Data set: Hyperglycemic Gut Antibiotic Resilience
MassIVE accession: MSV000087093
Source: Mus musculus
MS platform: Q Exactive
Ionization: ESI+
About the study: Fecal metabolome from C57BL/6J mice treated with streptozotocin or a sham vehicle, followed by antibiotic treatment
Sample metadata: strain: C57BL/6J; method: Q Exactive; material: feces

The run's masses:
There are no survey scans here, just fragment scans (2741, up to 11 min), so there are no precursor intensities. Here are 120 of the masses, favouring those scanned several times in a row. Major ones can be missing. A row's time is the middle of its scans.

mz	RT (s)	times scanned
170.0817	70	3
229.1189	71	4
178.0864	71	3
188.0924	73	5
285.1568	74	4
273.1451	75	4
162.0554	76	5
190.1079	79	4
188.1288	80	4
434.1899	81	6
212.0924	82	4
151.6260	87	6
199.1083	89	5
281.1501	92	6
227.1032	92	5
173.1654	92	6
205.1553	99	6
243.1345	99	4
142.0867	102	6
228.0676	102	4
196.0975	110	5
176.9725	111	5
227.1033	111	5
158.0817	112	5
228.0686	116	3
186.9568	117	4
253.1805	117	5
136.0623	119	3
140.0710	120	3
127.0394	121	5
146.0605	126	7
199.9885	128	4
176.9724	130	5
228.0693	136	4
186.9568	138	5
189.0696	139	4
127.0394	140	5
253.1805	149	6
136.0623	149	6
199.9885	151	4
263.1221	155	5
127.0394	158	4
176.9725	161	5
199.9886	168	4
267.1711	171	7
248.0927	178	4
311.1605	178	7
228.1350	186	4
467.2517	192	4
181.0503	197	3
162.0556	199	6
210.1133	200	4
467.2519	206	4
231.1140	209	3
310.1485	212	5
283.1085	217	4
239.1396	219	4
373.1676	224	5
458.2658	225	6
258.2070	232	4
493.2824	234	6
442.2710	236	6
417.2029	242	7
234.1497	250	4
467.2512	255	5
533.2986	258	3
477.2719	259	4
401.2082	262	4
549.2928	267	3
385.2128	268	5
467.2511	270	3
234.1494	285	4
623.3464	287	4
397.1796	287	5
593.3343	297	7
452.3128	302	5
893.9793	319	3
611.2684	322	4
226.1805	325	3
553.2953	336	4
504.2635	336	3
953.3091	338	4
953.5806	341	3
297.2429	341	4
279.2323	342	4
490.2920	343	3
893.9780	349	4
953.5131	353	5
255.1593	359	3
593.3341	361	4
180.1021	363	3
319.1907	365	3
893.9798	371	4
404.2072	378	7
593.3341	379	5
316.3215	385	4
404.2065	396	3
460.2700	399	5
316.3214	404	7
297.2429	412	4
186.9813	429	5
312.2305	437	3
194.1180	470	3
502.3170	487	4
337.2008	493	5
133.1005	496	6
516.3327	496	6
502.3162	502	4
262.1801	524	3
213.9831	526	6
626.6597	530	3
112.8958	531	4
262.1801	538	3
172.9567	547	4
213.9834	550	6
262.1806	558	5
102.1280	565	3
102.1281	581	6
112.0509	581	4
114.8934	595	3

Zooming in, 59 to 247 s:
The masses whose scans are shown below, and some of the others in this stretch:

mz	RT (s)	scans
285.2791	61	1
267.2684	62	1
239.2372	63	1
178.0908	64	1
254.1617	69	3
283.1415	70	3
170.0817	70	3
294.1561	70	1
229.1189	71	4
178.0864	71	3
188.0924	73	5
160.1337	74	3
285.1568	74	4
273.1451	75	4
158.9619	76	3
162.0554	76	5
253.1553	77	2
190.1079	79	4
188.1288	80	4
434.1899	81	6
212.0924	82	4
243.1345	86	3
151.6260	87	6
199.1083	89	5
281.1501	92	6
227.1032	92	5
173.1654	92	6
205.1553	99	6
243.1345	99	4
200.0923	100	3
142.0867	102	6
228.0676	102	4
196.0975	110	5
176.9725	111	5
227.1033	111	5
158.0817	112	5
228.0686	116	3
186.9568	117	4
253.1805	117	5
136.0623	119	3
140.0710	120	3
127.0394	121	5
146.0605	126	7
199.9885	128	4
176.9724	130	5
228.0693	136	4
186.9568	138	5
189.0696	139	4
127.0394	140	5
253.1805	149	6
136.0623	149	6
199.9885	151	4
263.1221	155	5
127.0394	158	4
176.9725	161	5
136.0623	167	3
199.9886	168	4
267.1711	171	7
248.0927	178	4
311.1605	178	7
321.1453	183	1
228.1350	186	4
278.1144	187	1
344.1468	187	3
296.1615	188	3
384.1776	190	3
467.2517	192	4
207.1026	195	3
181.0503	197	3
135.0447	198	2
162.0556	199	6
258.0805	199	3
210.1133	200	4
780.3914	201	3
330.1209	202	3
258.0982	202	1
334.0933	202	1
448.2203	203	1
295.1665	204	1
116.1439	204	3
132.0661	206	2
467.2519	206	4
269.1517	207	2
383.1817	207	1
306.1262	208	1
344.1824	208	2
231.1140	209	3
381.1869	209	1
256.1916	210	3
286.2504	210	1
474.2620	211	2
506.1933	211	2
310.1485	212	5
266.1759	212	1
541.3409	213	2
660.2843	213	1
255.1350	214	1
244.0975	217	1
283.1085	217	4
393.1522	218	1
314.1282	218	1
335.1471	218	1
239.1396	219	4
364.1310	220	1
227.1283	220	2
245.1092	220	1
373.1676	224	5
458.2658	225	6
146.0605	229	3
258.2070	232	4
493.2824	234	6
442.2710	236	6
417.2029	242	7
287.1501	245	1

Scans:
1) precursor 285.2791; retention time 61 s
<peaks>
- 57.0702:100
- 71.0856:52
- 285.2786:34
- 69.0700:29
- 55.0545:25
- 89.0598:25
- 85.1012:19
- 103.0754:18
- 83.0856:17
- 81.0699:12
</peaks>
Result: Peaks explained: 71.0856 C5H11+, 57.0702 C4H9+. [M+H]+ of C18H36O2; a weak lead is stearic acid, CCCCCCCCCCCCCCCCCC(=O)O or something close to it. Likely class: Fatty Acyls.

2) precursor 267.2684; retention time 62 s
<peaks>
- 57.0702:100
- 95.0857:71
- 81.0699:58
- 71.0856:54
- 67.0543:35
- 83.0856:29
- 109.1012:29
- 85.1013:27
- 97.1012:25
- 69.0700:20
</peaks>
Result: Appears at about the same time as scan 1, and the two masses fit one molecule, C18H36O2, as [M+H]+ there and [M+H-H2O]+ here. That would make the ion C18H35O+.
Chance of each structure for C18H34O [M+H]+: octadec-1-yn-3-ol, C#CC(O)CCCCCCCCCCCCCCC, p=0.05; octadec-1-en-5-one, C=CCCC(=O)CCCCCCCCCCCCC, p=0.05; octadec-17-en-6-one, C=CCCCCCCCCCCC(=O)CCCCC, p=0.04; none of these, p=0.86

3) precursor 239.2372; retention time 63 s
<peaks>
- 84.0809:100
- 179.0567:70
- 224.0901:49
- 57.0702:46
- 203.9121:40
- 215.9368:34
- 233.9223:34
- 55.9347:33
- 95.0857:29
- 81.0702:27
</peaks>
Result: By mass alone: 95.0857 C7H11+, 81.0702 C6H9+, 57.0702 C4H9+.

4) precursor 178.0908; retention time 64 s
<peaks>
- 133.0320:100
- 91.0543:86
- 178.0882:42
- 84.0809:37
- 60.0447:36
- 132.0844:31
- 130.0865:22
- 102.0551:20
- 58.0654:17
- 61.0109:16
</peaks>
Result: Losses from the precursor: C2H7N to 133.0320, CH2O2 to 132.0844, CH4S to 130.0865. Ion formula probably C7H16NO2S+. This spectrum alone may not be enough to confirm it.
Chance of each structure for C7H15NO2S [M+H]+: 2-(dimethylamino)-4-methylsulfanylbutanoic acid, CSCCC(C(=O)O)N(C)C, p=0.22; 2-(ethylamino)-4-methylsulfanylbutanoic acid, CCNC(CCSC)C(=O)O, p=0.04; none of these, p=0.74

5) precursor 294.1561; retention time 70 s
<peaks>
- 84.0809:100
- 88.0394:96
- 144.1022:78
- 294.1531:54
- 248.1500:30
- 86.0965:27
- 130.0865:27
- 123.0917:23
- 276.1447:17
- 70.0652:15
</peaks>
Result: Assigned ions: 88.0394 C3H6NO2+, 84.0809 C5H10N+. C12H24NO7+; most likely C12H23NO7 as [M+H]+. No structure assigned.

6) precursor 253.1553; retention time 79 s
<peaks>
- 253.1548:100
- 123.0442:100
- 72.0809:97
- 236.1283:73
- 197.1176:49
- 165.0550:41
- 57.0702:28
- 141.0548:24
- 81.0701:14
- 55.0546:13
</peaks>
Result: Losses from the precursor: NH3 to 236.1283. Peaks explained: 236.1283 C13H18NO3+, 197.1176 C11H17O3+, 123.0442 C7H7O2+, 72.0809 C4H10N+. [M+H]+ of C13H20N2O3; best candidate, uncertain: N-(4-aminobutyl)-3-(3,4-dihydroxyphenyl)propanimidic acid, NCCCCNC(=O)CCc1ccc(O)c(O)c1.
Chance of each structure for C13H20N2O3 [M+H]+: N-(4-aminobutyl)-3-(3,4-dihydroxyphenyl)propanimidic acid, NCCCCNC(=O)CCc1ccc(O)c(O)c1, p=0.57; none of these, p=0.43

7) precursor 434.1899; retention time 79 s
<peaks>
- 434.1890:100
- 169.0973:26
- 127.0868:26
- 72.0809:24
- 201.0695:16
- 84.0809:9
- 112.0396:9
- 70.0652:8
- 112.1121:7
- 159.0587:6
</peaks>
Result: C17H32N5O4S2+; most likely C17H31N5O4S2 as [M+H]+. No structure assigned. Likely class: Carboxylic acids and derivatives.

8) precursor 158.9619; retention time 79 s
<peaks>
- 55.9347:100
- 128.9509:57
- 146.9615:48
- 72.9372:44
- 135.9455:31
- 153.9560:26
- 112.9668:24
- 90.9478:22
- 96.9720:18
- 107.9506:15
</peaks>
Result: Reads as salt cluster ion.

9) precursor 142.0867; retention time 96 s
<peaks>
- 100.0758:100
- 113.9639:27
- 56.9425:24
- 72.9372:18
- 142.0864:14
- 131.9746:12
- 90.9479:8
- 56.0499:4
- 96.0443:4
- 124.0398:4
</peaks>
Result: Composition C7H12NO2+; not identified further.
Chance of each structure for C7H13NO3 [M+H-H2O]+: C2:0 N-Acyl 5-aminovaleric acid, CC(=O)NCCCCC(=O)O, p=0.37; none of these, p=0.63

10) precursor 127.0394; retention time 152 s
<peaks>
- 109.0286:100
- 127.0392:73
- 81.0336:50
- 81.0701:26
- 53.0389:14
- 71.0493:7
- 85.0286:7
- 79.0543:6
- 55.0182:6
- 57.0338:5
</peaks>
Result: Assigned product ions: 109.0286 C6H5O2+, 81.0336 C5H5O+. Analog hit: 3,4-dihydroxyphenylglycol | OCC(O)c1ccc(O)c(O)c1 | [M+H-H2O]+ | delta -26.0157 | -C2H2. That gives C6H7O3+. The link is tentative.

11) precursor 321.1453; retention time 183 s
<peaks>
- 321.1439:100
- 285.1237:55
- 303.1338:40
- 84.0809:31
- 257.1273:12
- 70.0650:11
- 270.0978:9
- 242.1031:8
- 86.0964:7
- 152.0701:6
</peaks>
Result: Formula only (level 4): C16H20N2O5, [M+H]+.

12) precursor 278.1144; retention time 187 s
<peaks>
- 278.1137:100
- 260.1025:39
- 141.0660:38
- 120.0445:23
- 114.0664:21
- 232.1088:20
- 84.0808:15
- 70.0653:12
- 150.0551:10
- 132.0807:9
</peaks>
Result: Peaks explained: 260.1025 C13H14N3O3+, 141.0660 C6H9N2O2+, 120.0445 C7H6NO+, 114.0664 C4H8N3O+. Composition C13H16N3O4+; not identified further.

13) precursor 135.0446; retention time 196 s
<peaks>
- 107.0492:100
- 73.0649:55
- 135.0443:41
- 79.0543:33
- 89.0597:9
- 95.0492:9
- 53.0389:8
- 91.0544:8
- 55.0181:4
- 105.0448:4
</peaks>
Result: Fragment formulas: 107.0492 C7H7O+, 91.0544 C7H7+, 79.0543 C6H7+, 53.0389 C4H5+. Composition C8H7O2+; not identified further.

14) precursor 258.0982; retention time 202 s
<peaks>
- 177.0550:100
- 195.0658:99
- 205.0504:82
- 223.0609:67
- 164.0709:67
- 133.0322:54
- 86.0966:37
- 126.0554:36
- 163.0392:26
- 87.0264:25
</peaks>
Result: Losses from the precursor: H2O + NH3 to 223.0609, C5H8O4 to 126.0554. Assigned product ions: 223.0609 C11H11O5+, 205.0504 C11H9O4+, 195.0658 C10H11O4+, 177.0550 C10H9O3+, 164.0709 C9H10NO2+, 163.0392 C9H7O3+. Ion formula probably C11H16NO6+.

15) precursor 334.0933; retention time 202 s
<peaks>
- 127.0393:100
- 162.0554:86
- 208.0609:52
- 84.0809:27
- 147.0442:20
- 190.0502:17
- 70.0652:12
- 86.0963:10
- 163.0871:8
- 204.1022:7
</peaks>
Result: Candidate ion formulas, none certain: C16H16NO7+ 0.81. The first would be C16H15NO7 as [M+H]+. Under C16H16NO7+: assigned product ions: 208.0609 C10H10NO4+, 190.0502 C10H8NO3+, 162.0554 C9H8NO2+, 147.0442 C9H7O2+, 127.0393 C6H7O3+, 84.0809 C5H10N+.

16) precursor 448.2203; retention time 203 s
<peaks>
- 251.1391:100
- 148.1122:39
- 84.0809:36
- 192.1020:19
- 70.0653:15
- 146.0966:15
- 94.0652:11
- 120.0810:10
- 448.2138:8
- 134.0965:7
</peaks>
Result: By mass alone: 148.1122 C10H14N+, 146.0966 C10H12N+, 94.0652 C6H8N+, 84.0809 C5H10N+, 70.0653 C4H8N+.

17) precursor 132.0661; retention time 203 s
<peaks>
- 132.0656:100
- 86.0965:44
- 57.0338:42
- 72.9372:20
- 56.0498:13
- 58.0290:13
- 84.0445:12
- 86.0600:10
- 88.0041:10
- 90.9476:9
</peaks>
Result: Losses from the precursor: CH2O2 to 86.0600, C2H5NO2 to 57.0338. Assigned ions: 57.0338 C3H5O+, 56.0498 C3H6N+. C5H10NO3+; most likely C5H9NO3 as [M+H]+. No structure assigned.

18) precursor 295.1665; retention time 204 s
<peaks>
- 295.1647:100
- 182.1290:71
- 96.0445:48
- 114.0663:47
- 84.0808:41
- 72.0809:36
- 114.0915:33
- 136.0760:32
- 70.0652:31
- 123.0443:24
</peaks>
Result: C15H23N2O4+; most likely C15H22N2O4 as [M+H]+. No structure assigned. Likely class: Carboxylic acids and derivatives. A better scan would help confirm this.
Chance of each structure for C15H22N2O4 [M+H]+: H-Tyr-Ile-OH, CCC(C)C(NC(=O)C(N)Cc1ccc(O)cc1)C(=O)O, p=0.17; 2-(6-aminohexanoylamino)-3-(4-hydroxyphenyl)propanoic acid, NCCCCCC(=O)NC(Cc1ccc(O)cc1)C(=O)O, p=0.09; H-Tyr-Leu-OH, CC(C)CC(NC(=O)C(N)Cc1ccc(O)cc1)C(=O)O, p=0.04; H-Leu-Tyr-OH, CC(C)CC(N)C(=O)NC(Cc1ccc(O)cc1)C(=O)O, p=0.03; none of these, p=0.67

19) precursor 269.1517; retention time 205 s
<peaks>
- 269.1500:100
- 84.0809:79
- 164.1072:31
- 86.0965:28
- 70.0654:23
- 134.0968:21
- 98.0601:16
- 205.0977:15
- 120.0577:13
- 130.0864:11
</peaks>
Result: Assigned product ions: 164.1072 C10H14NO+, 84.0809 C5H10N+. C13H21N2O4+; most likely C13H20N2O4 as [M+H]+. No structure assigned.
Chance of each structure for C13H20N2O4 [M+H]+: C#CCCC(=O)NCCCCC(NC(C)=O)C(=O)O (in silico), p=0.11; CC(=O)NC(CCCCNCc1ccco1)C(=O)O, p=0.07; none of these, p=0.82

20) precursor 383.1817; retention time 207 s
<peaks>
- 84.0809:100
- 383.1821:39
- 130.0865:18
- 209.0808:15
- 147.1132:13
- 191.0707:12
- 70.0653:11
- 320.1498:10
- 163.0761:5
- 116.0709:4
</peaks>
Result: Fragment formulas: 209.0808 C11H13O4+, 147.1132 C6H15N2O2+, 130.0865 C6H12NO2+, 84.0809 C5H10N+. C18H27N2O7+; most likely C18H26N2O7 as [M+H]+. No structure assigned. Likely class: Carboxylic acids and derivatives.

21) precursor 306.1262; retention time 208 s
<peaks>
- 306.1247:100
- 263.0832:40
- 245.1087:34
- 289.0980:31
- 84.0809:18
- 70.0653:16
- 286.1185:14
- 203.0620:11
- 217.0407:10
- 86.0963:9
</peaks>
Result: Losses from the precursor: NH3 to 289.0980, HF to 286.1185. Assigned product ions: 289.0980 C15H14FN2O3+, 263.0832 C13H12FN2O3+, 245.1087 C14H14FN2O+. [M+H]+ of C15H16FN3O3, probably NCCNc1cc2c(cc1F)c(=O)c(C(=O)O)cn2C1CC1. Likely class: Quinolines and derivatives.
Chance of each structure for C15H16FN3O3 [M+H]+: NCCNc1cc2c(cc1F)c(=O)c(C(=O)O)cn2C1CC1, p=0.74; none of these, p=0.26

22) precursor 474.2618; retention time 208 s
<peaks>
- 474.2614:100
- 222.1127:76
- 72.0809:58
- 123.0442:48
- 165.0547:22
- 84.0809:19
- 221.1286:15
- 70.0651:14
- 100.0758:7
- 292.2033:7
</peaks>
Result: [M+H]+ of C25H35N3O6; a weak lead is NCCCCN(CCCNC(=O)CCc1ccc(O)c(O)c1)C(=O)CCc1ccc(O)c(O)c1 or something close to it. Likely class: Phenols.
Chance of each structure for C25H35N3O6 [M+H]+: NCCCCN(CCCNC(=O)CCc1ccc(O)c(O)c1)C(=O)CCc1ccc(O)c(O)c1, p=0.31; Di-dihydrocaffeoyl spermidine, O=C(CCc1ccc(O)c(O)c1)NCCCCNCCCNC(=O)CCc1ccc(O)c(O)c1, p=0.14; NCCCN(CCCCNC(=O)CCc1ccc(O)c(O)c1)C(=O)CCc1ccc(O)c(O)c1, p=0.07; NCCCNCCCCN(C(=O)CCc1ccc(O)c(O)c1)C(=O)CCc1ccc(O)c(O)c1, p=0.06; none of these, p=0.42

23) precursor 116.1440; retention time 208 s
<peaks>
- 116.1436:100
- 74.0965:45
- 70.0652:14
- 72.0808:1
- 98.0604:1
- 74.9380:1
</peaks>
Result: Losses from the precursor: C3H6 to 74.0965. C7H18N+; most likely C7H17N as [M+H]+. No structure assigned. Likely class: Organonitrogen compounds.

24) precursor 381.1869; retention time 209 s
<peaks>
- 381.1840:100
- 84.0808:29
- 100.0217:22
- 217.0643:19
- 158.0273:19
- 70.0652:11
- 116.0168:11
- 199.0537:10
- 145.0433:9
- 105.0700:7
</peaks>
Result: By mass alone: 105.0700 C8H9+, 84.0808 C5H10N+, 70.0652 C4H8N+.

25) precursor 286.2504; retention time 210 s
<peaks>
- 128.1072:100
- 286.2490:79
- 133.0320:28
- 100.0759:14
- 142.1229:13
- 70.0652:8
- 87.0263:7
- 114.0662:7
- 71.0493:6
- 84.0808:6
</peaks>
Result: By mass alone: 142.1229 C8H16NO+, 114.0662 C4H8N3O+, 100.0759 C5H10NO+, 84.0808 C5H10N+, 70.0652 C4H8N+.

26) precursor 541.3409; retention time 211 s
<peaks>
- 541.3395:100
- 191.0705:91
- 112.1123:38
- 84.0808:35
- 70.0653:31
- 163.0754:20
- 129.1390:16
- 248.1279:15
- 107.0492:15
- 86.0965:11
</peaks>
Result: Assigned ions: 191.0705 C11H11O3+, 112.1123 C7H14N+, 84.0808 C5H10N+. C30H45N4O5+; most likely C30H44N4O5 as [M+H]+. No structure assigned.
Chance of each structure for C30H44N4O5 [M+H]+: COc1ccc(C=CC(=O)NCCCNCCCCNCCCNC(=O)CCc2ccc(O)cc2)cc1OC (in silico), p=0.06; COc1ccc(C=CC(=O)NCCCNCCCCN(CCCN)C(=O)CCc2ccc(O)cc2)cc1OC (in silico), p=0.04; none of these, p=0.90

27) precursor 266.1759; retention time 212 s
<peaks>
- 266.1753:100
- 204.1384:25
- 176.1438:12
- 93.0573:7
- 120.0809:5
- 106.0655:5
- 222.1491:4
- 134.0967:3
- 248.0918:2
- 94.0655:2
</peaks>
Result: Assigned ions: 204.1384 C13H18NO+, 176.1438 C12H18N+, 120.0809 C8H10N+. C15H24NO3+; most likely C15H23NO3 as [M+H]+. No structure assigned.

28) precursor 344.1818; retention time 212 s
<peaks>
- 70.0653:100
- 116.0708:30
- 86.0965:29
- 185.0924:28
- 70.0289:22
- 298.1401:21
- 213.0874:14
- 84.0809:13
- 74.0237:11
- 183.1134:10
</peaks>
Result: Losses from the precursor: C2H6O to 298.1401. Peaks explained: 116.0708 C5H10NO2+, 70.0653 C4H8N+. [M+H]+ of C15H25N3O6; a weak lead is Asp-Pro-Ile, CCC(C)C(NC(=O)C1CCCN1C(=O)C(N)CC(=O)O)C(=O)O or something close to it.
Chance of each structure for C15H25N3O6 [M+H]+: Asp-Pro-Ile, CCC(C)C(NC(=O)C1CCCN1C(=O)C(N)CC(=O)O)C(=O)O, p=0.25; Asp-Pro-Leu, CC(C)CC(NC(=O)C1CCCN1C(=O)C(N)CC(=O)O)C(=O)O, p=0.05; Asp-Ile-Pro, CCC(C)C(NC(=O)C(N)CC(=O)O)C(=O)N1CCCC1C(=O)O, p=0.04; Pro-Asp-Ile, CCC(C)C(NC(=O)C(CC(=O)O)NC(=O)C1CCCN1)C(=O)O, p=0.03; none of these, p=0.63

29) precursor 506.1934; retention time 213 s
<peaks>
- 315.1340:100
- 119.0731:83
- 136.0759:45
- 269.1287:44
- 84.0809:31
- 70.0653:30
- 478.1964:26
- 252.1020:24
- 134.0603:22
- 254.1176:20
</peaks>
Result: Losses from the precursor: CO to 478.1964. Peaks explained: 478.1964 C26H28N3O6+, 315.1340 C17H19N2O4+, 269.1287 C16H17N2O2+, 136.0759 C8H10NO+, 84.0809 C5H10N+, 70.0653 C4H8N+. C27H28N3O7+; most likely C27H27N3O7 as [M+H]+. No structure assigned. Likely class: Carboxylic acids and derivatives.
Chance of each structure for C27H27N3O7 [M+H]+: NC1Cc2ccc(O)c(c2)Oc2ccc(cc2)CC(C(=O)O)NC(=O)C(Cc2ccc(O)cc2)NC1=O (in silico), p=0.12; none of these, p=0.88

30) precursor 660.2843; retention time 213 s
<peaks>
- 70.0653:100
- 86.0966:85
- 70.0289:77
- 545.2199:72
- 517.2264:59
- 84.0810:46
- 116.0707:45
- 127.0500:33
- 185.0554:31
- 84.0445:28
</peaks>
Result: Fragments: 545.2199 C21H33N6O11+, 86.0966 C5H12N+, 70.0653 C4H8N+, 70.0289 C3H4NO+. C26H42N7O13+; most likely C26H41N7O13 as [M+H]+. No structure assigned.

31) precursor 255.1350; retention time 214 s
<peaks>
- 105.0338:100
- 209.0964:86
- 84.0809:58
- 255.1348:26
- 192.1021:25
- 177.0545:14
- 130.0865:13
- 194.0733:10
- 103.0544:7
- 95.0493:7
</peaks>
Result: Composition C12H19N2O4+; not identified further. Likely class: Carboxylic acids and derivatives. A better scan would help confirm this.
Chance of each structure for C12H18N2O4 [M+H]+: Pyridosine, Cc1cc(=O)c(O)cn1CCCCC(N)C(=O)O, p=0.05; pyrraline, NC(CCCCn1c(C=O)ccc1CO)C(=O)O, p=0.03; 2-acetamido-6-(5-oxo-2H-pyrrol-1-yl)hexanoic acid, CC(=O)NC(CCCCN1CC=CC1=O)C(=O)O, p=0.03; none of these, p=0.89

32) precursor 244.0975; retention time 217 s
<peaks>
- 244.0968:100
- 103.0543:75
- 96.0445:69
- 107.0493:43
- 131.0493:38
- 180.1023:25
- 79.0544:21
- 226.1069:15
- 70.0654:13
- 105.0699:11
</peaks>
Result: Fragments: 107.0493 C7H7O+, 103.0543 C8H7+, 96.0445 C5H6NO+. Composition C14H14NO3+; not identified further.

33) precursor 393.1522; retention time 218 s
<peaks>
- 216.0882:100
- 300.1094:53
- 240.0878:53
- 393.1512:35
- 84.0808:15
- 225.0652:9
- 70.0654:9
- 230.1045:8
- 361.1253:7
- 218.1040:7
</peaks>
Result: Fragments: 300.1094 C14H14N5O3+, 216.0882 C10H10N5O+. [M+H]+ of C16H20N6O6; best candidate, uncertain: COC(=O)NC(C(=O)OC)C(O)Cc1c(C)nc2n(C)c3nc[nH]c3c(=O)n12. Likely class: Carboxylic acids and derivatives.
Chance of each structure for C16H20N6O6 [M+H]+: COC(=O)NC(C(=O)OC)C(O)Cc1c(C)nc2n(C)c3nc[nH]c3c(=O)n12, p=0.67; none of these, p=0.33

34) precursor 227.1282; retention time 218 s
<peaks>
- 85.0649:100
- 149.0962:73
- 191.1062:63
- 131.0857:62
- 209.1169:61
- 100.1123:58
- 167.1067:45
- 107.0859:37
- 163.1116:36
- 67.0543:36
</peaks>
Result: Losses from the precursor: H2O to 209.1169, 2 H2O to 191.1062, C2H4O2 to 167.1067, CH2O2 + H2O to 163.1116. By mass alone: 107.0859 C8H11+, 67.0543 C5H7+.

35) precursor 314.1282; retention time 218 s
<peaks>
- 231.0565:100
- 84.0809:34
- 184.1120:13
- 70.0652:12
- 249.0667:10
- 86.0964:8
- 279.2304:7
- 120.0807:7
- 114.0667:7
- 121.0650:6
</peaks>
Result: By mass alone: 121.0650 C8H9O+, 120.0807 C8H10N+, 86.0964 C5H12N+, 84.0809 C5H10N+, 70.0652 C4H8N+.

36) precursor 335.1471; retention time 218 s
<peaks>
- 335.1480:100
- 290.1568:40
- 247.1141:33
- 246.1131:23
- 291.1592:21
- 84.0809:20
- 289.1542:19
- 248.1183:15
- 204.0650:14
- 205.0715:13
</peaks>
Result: By mass alone: 84.0809 C5H10N+.

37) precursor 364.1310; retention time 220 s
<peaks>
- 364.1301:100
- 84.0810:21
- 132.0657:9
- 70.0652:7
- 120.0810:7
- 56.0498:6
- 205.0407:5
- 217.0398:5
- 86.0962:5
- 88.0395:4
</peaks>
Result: By mass alone: 132.0657 C5H10NO3+, 120.0810 C8H10N+, 84.0810 C5H10N+, 70.0652 C4H8N+, 56.0498 C3H6N+. Candidate ion formulas, none certain: C20H18N3O4+ 0.15.

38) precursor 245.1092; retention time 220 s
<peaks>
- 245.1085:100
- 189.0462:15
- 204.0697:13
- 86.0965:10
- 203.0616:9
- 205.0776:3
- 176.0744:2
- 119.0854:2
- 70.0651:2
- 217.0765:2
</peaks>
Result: Losses from the precursor: C3H6 to 203.0616, C4H8 to 189.0462. By mass alone: 119.0854 C9H11+, 86.0965 C5H12N+, 70.0651 C4H8N+. Candidate ion formulas, none certain: C14H14FN2O+ 0.31.

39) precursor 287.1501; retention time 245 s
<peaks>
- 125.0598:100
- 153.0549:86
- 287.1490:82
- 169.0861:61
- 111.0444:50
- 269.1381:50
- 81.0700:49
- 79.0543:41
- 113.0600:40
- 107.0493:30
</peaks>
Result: Fragments: 169.0861 C9H13O3+, 153.0549 C8H9O3+, 125.0598 C7H9O2+. Ion C14H23O6+; neutral C14H22O6, RDBE 4; structure open.

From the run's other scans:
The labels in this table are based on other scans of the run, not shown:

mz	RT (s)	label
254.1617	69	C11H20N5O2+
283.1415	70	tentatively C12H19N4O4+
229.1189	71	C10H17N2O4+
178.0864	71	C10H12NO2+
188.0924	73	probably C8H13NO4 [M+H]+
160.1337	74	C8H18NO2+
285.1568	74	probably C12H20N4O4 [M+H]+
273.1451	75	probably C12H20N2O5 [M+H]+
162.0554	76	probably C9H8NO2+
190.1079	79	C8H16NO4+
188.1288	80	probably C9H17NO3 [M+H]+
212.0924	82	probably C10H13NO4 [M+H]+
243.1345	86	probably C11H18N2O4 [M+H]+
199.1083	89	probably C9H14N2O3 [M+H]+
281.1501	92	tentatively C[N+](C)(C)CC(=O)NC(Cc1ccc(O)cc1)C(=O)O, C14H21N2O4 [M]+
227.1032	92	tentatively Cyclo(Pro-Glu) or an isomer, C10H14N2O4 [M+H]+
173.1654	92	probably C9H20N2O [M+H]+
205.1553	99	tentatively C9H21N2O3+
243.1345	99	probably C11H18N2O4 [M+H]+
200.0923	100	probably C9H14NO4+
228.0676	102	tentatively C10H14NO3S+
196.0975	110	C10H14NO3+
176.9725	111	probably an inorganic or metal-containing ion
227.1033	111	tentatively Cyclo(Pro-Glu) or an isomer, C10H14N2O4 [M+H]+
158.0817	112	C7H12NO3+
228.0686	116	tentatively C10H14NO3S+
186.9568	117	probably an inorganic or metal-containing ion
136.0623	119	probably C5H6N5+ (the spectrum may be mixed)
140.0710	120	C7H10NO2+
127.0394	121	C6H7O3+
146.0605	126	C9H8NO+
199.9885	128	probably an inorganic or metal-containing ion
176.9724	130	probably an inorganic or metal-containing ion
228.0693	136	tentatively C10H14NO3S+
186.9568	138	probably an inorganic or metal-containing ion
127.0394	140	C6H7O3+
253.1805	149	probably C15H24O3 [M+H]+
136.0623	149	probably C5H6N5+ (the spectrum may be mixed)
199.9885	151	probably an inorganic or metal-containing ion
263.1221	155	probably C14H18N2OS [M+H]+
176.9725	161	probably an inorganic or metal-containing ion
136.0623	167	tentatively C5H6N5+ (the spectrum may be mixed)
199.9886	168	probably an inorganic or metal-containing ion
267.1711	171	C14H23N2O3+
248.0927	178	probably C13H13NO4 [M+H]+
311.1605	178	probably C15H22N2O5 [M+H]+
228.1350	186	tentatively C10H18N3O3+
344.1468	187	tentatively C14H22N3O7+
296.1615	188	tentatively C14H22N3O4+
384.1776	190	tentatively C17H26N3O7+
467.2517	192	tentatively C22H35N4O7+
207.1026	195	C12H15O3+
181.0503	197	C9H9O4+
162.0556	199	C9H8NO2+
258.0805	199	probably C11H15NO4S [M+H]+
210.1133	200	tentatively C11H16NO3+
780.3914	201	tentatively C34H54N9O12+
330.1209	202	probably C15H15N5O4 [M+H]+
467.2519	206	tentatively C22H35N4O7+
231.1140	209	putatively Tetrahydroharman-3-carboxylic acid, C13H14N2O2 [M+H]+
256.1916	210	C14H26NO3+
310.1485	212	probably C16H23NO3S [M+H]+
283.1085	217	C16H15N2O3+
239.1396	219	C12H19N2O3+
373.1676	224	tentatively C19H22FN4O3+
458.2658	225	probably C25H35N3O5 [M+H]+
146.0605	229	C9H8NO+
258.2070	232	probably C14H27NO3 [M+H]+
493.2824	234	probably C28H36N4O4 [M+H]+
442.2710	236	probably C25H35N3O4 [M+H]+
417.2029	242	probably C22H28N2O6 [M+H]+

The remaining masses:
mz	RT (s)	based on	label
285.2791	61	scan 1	tentatively stearic acid or an isomer, C18H36O2 [M+H]+
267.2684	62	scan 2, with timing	probably [M+H-H2O]+ of the molecule that gives 285.2791 (tentatively stearic acid or an isomer)
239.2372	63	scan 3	not assigned
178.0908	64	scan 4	tentatively C7H16NO2S+
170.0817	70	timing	probably [M+H-H2O]+ of the molecule that gives 188.0924 (C8H13NO4)
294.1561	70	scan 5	probably C12H23NO7 [M+H]+
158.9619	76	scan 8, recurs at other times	probably a salt cluster ion (perhaps background, or a peak's tail)
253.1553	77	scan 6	tentatively N-(4-aminobutyl)-3-(3,4-dihydroxyphenyl)propanimidic acid, C13H20N2O3 [M+H]+
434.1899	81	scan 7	probably C17H31N5O4S2 [M+H]+
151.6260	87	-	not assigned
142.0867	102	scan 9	C7H12NO2+
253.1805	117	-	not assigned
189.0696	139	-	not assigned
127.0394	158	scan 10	C6H7O3+
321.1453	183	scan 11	probably C16H20N2O5 [M+H]+
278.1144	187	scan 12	C13H16N3O4+
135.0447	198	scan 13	C8H7O2+
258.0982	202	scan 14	tentatively C11H16NO6+
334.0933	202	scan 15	not assigned
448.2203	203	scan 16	not assigned
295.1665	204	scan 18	probably C15H22N2O4 [M+H]+
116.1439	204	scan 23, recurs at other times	probably C7H17N [M+H]+ (perhaps background, or a peak's tail)
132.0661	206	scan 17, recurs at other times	probably C5H9NO3 [M+H]+ (perhaps background, or a peak's tail)
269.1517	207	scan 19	probably C13H20N2O4 [M+H]+
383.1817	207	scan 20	probably C18H26N2O7 [M+H]+
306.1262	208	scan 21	likely NCCNc1cc2c(cc1F)c(=O)c(C(=O)O)cn2C1CC1, C15H16FN3O3 [M+H]+
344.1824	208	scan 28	tentatively Asp-Pro-Ile or an isomer, C15H25N3O6 [M+H]+
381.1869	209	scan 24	not assigned
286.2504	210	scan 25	not assigned
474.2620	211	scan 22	tentatively NCCCCN(CCCNC(=O)CCc1ccc(O)c(O)c1)C(=O)CCc1ccc(O)c(O)c1 or an isomer, C25H35N3O6 [M+H]+
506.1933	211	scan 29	probably C27H27N3O7 [M+H]+
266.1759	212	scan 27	probably C15H23NO3 [M+H]+
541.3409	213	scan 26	probably C30H44N4O5 [M+H]+
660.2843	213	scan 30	probably C26H41N7O13 [M+H]+
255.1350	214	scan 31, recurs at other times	probably C12H19N2O4+ (perhaps background, or a peak's tail)
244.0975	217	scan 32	C14H14NO3+
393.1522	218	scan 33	tentatively COC(=O)NC(C(=O)OC)C(O)Cc1c(C)nc2n(C)c3nc[nH]c3c(=O)n12, C16H20N6O6 [M+H]+
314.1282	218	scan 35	not assigned
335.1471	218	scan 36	not assigned
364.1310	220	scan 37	not assigned
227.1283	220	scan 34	not assigned
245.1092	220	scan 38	not assigned
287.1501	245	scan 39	C14H23O6+

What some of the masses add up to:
- At 61 s, 2 masses probably come from one molecule, tentatively stearic acid or an isomer (C18H36O2): 285.2791 [M+H]+ and 267.2684 [M+H-H2O]+.
- At 73 s, 2 masses probably come from one molecule, C8H13NO4: 188.0924 [M+H]+ and 170.0817 [M+H-H2O]+.